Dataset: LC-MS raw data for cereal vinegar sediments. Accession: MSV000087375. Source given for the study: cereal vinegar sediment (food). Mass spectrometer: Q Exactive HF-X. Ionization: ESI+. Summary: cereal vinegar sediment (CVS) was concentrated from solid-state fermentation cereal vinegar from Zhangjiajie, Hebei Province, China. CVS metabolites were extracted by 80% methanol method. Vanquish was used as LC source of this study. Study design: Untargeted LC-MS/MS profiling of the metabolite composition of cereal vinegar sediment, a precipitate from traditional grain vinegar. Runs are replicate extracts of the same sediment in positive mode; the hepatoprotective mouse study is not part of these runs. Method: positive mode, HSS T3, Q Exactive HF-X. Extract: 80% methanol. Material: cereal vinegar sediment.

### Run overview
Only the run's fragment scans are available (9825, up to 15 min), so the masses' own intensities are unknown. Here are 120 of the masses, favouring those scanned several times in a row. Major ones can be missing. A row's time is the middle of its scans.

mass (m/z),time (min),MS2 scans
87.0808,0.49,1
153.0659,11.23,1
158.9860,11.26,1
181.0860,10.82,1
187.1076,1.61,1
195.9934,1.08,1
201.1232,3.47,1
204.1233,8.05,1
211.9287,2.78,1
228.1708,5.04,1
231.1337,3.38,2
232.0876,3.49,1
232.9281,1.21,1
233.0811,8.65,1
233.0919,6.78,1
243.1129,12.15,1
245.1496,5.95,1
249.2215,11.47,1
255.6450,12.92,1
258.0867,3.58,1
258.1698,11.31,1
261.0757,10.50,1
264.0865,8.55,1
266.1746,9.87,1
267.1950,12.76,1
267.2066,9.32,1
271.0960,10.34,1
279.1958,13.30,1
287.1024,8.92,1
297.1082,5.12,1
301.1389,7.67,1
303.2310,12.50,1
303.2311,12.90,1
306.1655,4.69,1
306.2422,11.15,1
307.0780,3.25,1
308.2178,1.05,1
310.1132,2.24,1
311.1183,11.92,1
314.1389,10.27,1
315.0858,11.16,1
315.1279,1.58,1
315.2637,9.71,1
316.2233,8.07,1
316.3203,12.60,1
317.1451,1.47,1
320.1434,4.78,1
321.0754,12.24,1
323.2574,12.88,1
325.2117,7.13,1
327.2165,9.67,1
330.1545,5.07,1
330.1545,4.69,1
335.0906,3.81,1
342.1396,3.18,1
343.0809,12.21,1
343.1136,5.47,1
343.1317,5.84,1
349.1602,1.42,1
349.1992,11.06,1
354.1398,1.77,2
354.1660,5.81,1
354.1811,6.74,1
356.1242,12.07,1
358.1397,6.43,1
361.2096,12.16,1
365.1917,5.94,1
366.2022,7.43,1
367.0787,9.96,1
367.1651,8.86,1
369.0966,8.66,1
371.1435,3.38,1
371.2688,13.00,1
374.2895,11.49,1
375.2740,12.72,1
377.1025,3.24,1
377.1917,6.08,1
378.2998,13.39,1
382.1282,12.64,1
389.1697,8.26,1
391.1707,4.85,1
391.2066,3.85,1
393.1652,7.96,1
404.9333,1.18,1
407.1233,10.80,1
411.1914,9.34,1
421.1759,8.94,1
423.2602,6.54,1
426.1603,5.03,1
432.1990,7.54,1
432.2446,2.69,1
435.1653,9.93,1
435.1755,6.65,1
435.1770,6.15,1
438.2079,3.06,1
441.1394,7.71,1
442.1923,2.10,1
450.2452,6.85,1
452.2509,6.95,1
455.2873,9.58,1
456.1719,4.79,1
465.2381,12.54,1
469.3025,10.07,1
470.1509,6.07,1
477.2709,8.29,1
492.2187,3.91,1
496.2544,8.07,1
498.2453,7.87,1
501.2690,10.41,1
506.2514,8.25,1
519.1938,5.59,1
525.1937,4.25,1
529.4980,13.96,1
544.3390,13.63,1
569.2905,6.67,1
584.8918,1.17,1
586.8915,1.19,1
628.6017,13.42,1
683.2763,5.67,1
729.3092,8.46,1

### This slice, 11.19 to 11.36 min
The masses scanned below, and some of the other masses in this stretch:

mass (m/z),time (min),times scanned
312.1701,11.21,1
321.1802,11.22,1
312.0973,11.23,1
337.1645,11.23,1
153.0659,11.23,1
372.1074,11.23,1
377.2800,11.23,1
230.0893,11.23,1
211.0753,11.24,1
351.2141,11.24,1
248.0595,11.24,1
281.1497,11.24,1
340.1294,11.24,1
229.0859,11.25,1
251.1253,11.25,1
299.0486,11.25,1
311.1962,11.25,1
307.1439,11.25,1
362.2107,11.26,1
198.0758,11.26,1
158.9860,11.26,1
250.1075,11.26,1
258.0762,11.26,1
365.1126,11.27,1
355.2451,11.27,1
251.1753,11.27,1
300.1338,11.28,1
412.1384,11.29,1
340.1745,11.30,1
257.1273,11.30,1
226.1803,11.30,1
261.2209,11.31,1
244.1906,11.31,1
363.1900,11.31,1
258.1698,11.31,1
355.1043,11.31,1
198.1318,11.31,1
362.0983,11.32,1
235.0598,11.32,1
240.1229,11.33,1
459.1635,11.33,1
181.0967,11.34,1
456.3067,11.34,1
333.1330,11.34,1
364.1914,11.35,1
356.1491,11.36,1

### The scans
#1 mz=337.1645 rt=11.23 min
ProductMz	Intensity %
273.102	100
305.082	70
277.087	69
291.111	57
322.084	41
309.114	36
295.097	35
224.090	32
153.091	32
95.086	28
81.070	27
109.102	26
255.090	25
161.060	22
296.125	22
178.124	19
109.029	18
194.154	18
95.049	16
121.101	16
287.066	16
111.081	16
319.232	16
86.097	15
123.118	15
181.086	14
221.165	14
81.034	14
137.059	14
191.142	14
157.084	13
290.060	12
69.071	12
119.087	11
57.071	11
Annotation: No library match. Formula: undetermined. Low-mass fragments fit 123.118 C9H15+, 121.101 C9H13+, 111.081 C7H11O+, 109.102 C8H13+, 109.029 C6H5O2+, 95.086 C7H11+, 95.049 C6H7O+, 86.097 C5H12N+, 81.070 C6H9+, 81.034 C5H5O+. Often a marker: 86.097 (leucine or isoleucine immonium); isomers are possible.

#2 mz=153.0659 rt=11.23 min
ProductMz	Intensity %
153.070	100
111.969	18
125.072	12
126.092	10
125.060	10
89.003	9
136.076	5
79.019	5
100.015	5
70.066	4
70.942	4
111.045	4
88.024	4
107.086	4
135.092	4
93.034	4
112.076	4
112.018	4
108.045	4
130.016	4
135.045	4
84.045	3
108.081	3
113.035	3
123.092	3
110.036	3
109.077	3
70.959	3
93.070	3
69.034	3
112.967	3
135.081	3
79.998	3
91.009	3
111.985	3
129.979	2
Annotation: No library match. Formula: undetermined. Mass differences fit CO to 125.072, CO2 to 109.077, CH3NO to 108.045. Low-mass fragments fit 125.072 C6H9N2O+, 125.060 C7H9O2+, 113.035 C4H5N2O2+, 111.045 C6H7O2+, 110.036 C4H4N3O+, 109.077 C6H9N2+, 108.045 C6H6NO+, 93.034 C6H5O+, 84.045 C4H6NO+, 79.019 C5H3O+, 70.066 C4H8N+, 69.034 C4H5O+. Often a marker: 84.045 (glutamate or glutamine fragment), 70.066 (proline immonium); isomers are possible.

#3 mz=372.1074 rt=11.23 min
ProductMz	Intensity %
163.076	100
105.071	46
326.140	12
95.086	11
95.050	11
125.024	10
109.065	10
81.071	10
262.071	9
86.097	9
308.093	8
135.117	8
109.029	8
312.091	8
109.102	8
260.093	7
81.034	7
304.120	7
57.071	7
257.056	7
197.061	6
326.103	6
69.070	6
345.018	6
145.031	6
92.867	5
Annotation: Best ion formula, uncertain: C19H18NO7+.
Fragment ions:
57.071: C4H9+
69.070: C5H9+
81.034: C5H5O+
81.071: C6H9+
95.050: C6H7O+
95.086: C7H11+
105.071: C8H9+
109.029: C6H5O2+
109.065: C7H9O+
125.024: C6H5O3+
163.076: C10H11O2+
197.061: C13H9O2+
260.093: C14H14NO4+
262.071: C13H12NO5+
308.093: C18H14NO4+ loss of CH2O2 + H2O
326.103: C18H16NO5+ loss of CH2O2

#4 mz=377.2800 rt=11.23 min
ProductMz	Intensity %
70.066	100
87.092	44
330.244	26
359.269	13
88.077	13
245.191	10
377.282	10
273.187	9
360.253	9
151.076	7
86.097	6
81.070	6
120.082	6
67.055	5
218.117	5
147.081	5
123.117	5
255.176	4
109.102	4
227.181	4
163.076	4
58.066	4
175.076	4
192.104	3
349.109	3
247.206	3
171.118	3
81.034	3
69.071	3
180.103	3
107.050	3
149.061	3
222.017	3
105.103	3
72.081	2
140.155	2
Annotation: The ion is C22H37N2O3+.
Fragment ions:
67.055: C5H7+
70.066: C4H8N+
81.070: C6H9+
86.097: C5H12N+
87.092: C4H11N2+
88.077: C4H10NO+
109.102: C8H13+
120.082: C8H10N+
123.117: C9H15+
147.081: C10H11O+
151.076: C9H11O2+
163.076: C10H11O2+
227.181: C17H23+
245.191: C17H25O+
273.187: C18H25O2+
330.244: C21H32NO2+ loss of CH5NO
377.282: precursor

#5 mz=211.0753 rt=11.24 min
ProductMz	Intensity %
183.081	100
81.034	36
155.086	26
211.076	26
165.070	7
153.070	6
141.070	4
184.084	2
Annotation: The ion is C14H11O2+.
Fragment ions:
81.034: C5H5O+
153.070: C12H9+ loss of C2H2O2
155.086: C12H11+ loss of C2O2
165.070: C13H9+ loss of CH2O2
183.081: C13H11O+ loss of CO
211.076: precursor

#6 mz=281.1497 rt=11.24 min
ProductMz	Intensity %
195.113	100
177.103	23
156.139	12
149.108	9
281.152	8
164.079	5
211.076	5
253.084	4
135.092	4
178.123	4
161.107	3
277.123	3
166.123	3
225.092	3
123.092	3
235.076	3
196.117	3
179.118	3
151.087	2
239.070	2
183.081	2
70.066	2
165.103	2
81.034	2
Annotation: Best ion formula, uncertain: C14H21N2O4+.
Fragment ions:
149.108: C9H13N2+
156.139: C9H18NO+
177.103: C10H13N2O+
195.113: C10H15N2O2+ loss of C4H6O2
281.152: precursor

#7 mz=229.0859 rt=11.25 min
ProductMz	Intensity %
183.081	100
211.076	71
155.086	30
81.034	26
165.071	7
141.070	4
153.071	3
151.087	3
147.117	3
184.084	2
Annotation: The ion is C14H13O3+.
Fragment ions:
81.034: C5H5O+
141.070: C11H9+ loss of C3H4O3
155.086: C12H11+ loss of C2H2O3
165.071: C13H9+ loss of CH2O2 + H2O
183.081: C13H11O+ loss of CH2O2
211.076: C14H11O2+ loss of H2O

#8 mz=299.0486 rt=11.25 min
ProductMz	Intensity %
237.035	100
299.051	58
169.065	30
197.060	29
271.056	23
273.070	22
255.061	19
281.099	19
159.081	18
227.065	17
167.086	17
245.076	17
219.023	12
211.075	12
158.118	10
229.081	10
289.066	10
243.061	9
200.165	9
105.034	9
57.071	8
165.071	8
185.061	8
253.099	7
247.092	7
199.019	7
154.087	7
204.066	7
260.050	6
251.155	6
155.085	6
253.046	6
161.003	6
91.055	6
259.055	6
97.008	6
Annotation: Level 4: C15H10N2O3S | [M+H]+.
Fragment ions:
91.055: C7H7+
105.034: C7H5O+
155.085: C12H11+
165.071: C13H9+
167.086: C13H11+
169.065: C12H9O+
185.061: C12H9O2+
197.060: C13H9O2+
219.023: C10H7N2O2S+ loss of C5H4O
227.065: C13H11N2S+ loss of C2O3
255.061: C14H11N2OS+ loss of CO2
271.056: C14H11N2O2S+ loss of CO
299.051: precursor

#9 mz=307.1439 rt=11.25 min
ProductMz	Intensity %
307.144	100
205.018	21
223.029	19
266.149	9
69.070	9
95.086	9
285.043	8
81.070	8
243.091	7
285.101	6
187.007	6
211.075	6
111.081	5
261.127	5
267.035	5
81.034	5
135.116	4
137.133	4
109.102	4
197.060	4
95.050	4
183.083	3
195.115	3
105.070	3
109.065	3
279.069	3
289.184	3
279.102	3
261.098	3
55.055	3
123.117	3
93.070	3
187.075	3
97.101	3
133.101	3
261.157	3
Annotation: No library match. Formula: undetermined. Low-mass fragments fit 137.133 C10H17+, 133.101 C10H13+, 123.117 C9H15+, 111.081 C7H11O+, 109.102 C8H13+, 105.070 C8H9+, 97.101 C7H13+, 95.086 C7H11+, 95.050 C6H7O+, 93.070 C7H9+, 81.070 C6H9+, 81.034 C5H5O+, 69.070 C5H9+.

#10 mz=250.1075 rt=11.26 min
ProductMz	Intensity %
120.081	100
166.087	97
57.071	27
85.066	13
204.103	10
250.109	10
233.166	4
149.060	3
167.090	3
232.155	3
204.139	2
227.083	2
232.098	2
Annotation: The ion is C13H16NO4+. Likely class: Carboxylic acids and derivatives.
Fragment ions:
57.071: C4H9+
85.066: C5H9O+
120.081: C8H10N+
166.087: C9H12NO2+ loss of C4H4O2
204.103: C12H14NO2+ loss of CH2O2
250.109: precursor

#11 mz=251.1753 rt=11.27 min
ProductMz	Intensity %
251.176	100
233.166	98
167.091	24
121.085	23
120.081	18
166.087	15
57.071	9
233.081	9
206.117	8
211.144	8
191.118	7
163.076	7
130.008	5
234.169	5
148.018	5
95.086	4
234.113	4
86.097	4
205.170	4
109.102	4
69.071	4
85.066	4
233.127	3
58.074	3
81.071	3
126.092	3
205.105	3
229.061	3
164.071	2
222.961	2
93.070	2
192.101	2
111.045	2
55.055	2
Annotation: The ion is C14H23N2O2+.
Fragment ions:
57.071: C4H9+
86.097: C5H12N+
95.086: C7H11+
120.081: C8H10N+
163.076: C10H11O2+ loss of C4H12N2
166.087: C9H12NO2+ loss of C5H11N
211.144: C11H19N2O2+ loss of C3H4
233.166: C14H21N2O+ loss of H2O
251.176: precursor

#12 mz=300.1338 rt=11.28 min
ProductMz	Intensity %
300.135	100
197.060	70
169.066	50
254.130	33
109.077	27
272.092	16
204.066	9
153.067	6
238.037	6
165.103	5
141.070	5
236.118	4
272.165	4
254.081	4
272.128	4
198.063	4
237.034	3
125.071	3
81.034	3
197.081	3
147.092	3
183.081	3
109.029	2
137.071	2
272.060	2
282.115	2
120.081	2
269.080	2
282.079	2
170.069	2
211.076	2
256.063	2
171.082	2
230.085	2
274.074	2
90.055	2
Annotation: Level 4: C16H17N3O3 | [M+H]+.
Fragment ions:
81.034: C5H5O+
109.077: C6H9N2+
125.071: C6H9N2O+
141.070: C11H9+
153.067: C7H9N2O2+
165.103: C9H13N2O+
169.066: C12H9O+
197.060: C13H9O2+
204.066: C11H10NO3+ loss of C5H8N2
254.130: C15H16N3O+ loss of CH2O2
300.135: precursor

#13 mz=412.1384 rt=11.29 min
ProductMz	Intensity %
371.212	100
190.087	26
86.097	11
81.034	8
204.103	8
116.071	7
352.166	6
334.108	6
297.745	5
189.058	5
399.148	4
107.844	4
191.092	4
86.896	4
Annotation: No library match. Formula: undetermined. Low-mass fragments fit 116.071 C5H10NO2+, 86.097 C5H12N+, 81.034 C5H5O+.

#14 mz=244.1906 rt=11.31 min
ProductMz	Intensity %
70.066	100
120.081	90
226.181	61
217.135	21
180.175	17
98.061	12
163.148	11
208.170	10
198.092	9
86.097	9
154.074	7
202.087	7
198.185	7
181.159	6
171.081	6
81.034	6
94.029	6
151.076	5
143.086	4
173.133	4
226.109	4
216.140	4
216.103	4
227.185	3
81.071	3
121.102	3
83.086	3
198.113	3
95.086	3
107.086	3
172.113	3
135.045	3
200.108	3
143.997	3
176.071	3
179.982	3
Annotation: Likely formula C13H25NO3 ([M+H]+, ion C13H26NO3+).
Fragment ions:
70.066: C4H8N+
81.034: C5H5O+
86.097: C5H12N+
94.029: C5H4NO+
98.061: C5H8NO+
120.081: C8H10N+
163.148: C12H19+
173.133: C13H17+
180.175: C12H22N+ loss of CH2O2 + H2O
181.159: C12H21O+ loss of CH5NO2
198.185: C12H24NO+ loss of CH2O2
208.170: C13H22NO+ loss of 2 H2O
226.181: C13H24NO2+ loss of H2O

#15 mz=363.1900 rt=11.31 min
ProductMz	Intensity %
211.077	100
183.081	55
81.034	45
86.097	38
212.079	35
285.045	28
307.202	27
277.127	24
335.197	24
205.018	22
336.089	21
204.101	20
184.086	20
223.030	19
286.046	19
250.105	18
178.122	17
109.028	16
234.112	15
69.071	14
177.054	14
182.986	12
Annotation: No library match. Formula: undetermined. Mass differences fit CO to 335.197. Low-mass fragments fit 86.097 C5H12N+, 81.034 C5H5O+, 69.071 C5H9+. Often a marker: 86.097 (leucine or isoleucine immonium); isomers are possible.

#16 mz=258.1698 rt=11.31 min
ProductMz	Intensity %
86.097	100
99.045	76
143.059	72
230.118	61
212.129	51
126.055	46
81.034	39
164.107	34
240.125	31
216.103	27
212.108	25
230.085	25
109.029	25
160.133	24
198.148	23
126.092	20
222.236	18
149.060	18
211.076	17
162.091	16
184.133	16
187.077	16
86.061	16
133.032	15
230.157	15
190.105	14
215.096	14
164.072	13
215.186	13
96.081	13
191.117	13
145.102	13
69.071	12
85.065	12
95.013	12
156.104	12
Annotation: Best ion formula, uncertain: C13H24NO4+.
Fragment ions:
69.071: C5H9+
81.034: C5H5O+
85.065: C5H9O+
86.061: C4H8NO+
86.097: C5H12N+
95.013: C5H3O2+
96.081: C6H10N+
99.045: C5H7O2+
109.029: C6H5O2+
126.055: C6H8NO2+
126.092: C7H12NO+
145.102: C11H13+
164.107: C10H14NO+
184.133: C10H18NO2+ loss of C3H6O2
212.129: C11H18NO3+ loss of C2H6O

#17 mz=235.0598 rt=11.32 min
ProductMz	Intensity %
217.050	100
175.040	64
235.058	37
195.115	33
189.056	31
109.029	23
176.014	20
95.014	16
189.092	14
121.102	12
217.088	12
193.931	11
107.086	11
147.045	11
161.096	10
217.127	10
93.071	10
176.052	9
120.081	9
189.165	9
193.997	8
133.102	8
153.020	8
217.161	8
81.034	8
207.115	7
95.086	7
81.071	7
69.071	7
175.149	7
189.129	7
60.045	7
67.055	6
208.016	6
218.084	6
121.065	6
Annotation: Best ion formula, uncertain: C12H11O5+.
Fragment ions:
67.055: C5H7+
81.034: C5H5O+
95.014: C5H3O2+
109.029: C6H5O2+
121.065: C8H9O+
147.045: C9H7O2+ loss of C3H4O3
153.020: C7H5O4+ loss of C5H6O
175.040: C10H7O3+ loss of C2H4O2
189.056: C11H9O3+ loss of CH2O2
217.050: C12H9O4+ loss of H2O

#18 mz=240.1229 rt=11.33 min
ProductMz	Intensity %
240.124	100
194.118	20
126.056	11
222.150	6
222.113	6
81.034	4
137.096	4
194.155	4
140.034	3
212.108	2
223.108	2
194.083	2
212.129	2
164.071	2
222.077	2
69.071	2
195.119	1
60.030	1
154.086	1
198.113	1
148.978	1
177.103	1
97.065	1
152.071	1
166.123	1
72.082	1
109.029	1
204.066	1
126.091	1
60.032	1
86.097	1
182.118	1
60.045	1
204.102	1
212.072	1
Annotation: Likely formula C12H17NO4 ([M+H]+, ion C12H18NO4+).
Fragment ions:
60.045: C2H6NO+
69.071: C5H9+
72.082: C4H10N+
81.034: C5H5O+
86.097: C5H12N+
97.065: C6H9O+
109.029: C6H5O2+
126.056: C6H8NO2+
126.091: C7H12NO+
137.096: C9H13O+
140.034: C6H6NO3+
152.071: C8H10NO2+ loss of C4H8O2
164.071: C9H10NO2+ loss of C3H8O2
166.123: C10H16NO+ loss of C2H2O3
182.118: C10H16NO2+ loss of C2H2O2
194.083: C10H12NO3+ loss of C2H6O
194.118: C11H16NO2+ loss of CH2O2
198.113: C10H16NO3+ loss of C2H2O
204.102: C12H14NO2+ loss of 2 H2O
212.129: C11H18NO3+ loss of CO
222.113: C12H16NO3+ loss of H2O
240.124: precursor

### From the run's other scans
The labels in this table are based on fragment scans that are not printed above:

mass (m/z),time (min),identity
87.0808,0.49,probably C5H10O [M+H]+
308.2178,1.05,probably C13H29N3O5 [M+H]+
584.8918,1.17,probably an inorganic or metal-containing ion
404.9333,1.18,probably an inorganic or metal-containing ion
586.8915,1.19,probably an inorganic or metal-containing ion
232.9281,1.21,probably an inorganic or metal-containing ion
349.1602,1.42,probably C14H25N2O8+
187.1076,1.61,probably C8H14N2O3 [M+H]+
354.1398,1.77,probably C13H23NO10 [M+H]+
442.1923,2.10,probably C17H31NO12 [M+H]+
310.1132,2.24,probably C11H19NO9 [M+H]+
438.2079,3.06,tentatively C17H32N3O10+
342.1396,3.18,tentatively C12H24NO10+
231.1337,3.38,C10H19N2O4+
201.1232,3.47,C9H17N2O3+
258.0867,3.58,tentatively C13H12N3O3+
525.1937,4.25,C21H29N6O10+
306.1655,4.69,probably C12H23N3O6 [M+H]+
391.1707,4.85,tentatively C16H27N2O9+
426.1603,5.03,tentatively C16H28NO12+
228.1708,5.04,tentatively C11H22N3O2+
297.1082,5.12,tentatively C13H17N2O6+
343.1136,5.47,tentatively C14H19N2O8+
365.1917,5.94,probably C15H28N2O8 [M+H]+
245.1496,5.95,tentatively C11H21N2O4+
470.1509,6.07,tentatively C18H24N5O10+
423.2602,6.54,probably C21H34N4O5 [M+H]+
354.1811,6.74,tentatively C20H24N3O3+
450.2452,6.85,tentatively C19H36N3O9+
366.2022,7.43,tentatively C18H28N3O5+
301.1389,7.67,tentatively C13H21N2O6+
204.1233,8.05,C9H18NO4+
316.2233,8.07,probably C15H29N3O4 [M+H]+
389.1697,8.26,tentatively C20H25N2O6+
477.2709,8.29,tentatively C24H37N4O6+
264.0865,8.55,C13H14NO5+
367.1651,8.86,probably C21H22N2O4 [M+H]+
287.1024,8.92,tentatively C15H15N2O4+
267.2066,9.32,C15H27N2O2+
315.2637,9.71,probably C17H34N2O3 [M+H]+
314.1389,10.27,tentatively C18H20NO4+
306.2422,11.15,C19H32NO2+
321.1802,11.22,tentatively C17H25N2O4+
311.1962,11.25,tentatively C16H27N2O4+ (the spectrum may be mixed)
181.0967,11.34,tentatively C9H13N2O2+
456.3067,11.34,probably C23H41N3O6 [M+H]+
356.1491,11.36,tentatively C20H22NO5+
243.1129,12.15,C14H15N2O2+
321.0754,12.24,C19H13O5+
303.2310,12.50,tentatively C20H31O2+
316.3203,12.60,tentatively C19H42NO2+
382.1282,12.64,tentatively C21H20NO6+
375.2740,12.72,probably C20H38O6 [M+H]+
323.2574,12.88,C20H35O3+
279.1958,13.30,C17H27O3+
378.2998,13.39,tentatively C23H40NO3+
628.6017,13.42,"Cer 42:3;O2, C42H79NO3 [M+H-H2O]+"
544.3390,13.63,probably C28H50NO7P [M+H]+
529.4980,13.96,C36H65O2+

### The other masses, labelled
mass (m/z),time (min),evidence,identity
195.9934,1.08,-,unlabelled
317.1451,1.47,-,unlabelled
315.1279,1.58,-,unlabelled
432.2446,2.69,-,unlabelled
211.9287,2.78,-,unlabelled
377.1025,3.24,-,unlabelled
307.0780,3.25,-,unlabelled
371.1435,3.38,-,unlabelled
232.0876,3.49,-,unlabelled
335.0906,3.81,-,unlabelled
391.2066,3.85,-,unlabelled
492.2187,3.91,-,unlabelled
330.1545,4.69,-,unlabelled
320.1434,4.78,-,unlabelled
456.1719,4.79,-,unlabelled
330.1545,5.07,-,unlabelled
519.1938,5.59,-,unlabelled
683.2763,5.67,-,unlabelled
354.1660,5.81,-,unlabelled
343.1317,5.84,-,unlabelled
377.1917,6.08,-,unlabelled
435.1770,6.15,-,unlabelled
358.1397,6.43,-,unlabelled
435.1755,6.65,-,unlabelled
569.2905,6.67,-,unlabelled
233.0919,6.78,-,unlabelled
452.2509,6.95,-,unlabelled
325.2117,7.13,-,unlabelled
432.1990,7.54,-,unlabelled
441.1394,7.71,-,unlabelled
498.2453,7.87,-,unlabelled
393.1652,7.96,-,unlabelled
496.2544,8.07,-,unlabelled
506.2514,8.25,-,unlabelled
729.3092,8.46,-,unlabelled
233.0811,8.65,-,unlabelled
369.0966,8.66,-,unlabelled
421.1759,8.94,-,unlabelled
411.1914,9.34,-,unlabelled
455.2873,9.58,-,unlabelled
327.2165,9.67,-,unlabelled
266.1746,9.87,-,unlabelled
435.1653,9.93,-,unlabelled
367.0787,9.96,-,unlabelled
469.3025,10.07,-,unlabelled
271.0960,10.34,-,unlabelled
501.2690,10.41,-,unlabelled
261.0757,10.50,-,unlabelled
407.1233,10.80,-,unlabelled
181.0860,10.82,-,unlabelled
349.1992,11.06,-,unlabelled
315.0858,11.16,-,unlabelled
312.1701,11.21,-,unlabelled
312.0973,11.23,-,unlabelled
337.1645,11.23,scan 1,unlabelled
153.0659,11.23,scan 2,unlabelled
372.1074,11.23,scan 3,tentatively C19H18NO7+
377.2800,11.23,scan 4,C22H37N2O3+
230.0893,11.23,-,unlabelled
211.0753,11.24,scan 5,C14H11O2+
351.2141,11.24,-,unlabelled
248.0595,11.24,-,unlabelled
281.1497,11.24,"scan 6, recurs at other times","tentatively C14H21N2O4+ (perhaps background, or a peak's tail)"
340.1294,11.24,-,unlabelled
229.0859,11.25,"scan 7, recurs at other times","C14H13O3+ (perhaps background, or a peak's tail)"
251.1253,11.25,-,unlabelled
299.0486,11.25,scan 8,probably C15H10N2O3S [M+H]+
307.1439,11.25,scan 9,unlabelled
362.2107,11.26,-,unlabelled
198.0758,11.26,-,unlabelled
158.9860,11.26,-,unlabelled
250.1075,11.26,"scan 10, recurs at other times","C13H16NO4+ (perhaps background, or a peak's tail)"
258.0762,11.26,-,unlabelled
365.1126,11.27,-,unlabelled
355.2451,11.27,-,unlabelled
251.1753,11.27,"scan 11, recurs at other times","C14H23N2O2+ (perhaps background, or a peak's tail)"
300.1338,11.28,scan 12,probably C16H17N3O3 [M+H]+
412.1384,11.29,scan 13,unlabelled
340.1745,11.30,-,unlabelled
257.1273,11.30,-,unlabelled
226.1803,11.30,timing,probably [M+H-H2O]+ of the molecule that gives 244.1906 (C13H25NO3)
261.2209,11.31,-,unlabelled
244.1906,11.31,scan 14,probably C13H25NO3 [M+H]+
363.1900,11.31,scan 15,unlabelled
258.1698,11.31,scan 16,tentatively C13H24NO4+
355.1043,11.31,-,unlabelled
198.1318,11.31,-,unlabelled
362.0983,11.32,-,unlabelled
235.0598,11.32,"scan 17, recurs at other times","tentatively C12H11O5+ (perhaps background, or a peak's tail)"
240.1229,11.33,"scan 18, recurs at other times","probably C12H17NO4 [M+H]+ (perhaps background, or a peak's tail)"
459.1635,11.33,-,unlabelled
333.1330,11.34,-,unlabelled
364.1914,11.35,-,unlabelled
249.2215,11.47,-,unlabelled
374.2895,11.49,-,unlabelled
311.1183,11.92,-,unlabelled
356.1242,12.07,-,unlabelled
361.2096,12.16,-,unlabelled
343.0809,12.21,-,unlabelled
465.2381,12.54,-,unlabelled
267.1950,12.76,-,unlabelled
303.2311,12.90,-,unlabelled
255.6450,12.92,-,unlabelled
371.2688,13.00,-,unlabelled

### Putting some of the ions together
- At 11.31 min, 2 masses probably come from one molecule, C13H25NO3: 244.1906 [M+H]+ and 226.1803 [M+H-H2O]+.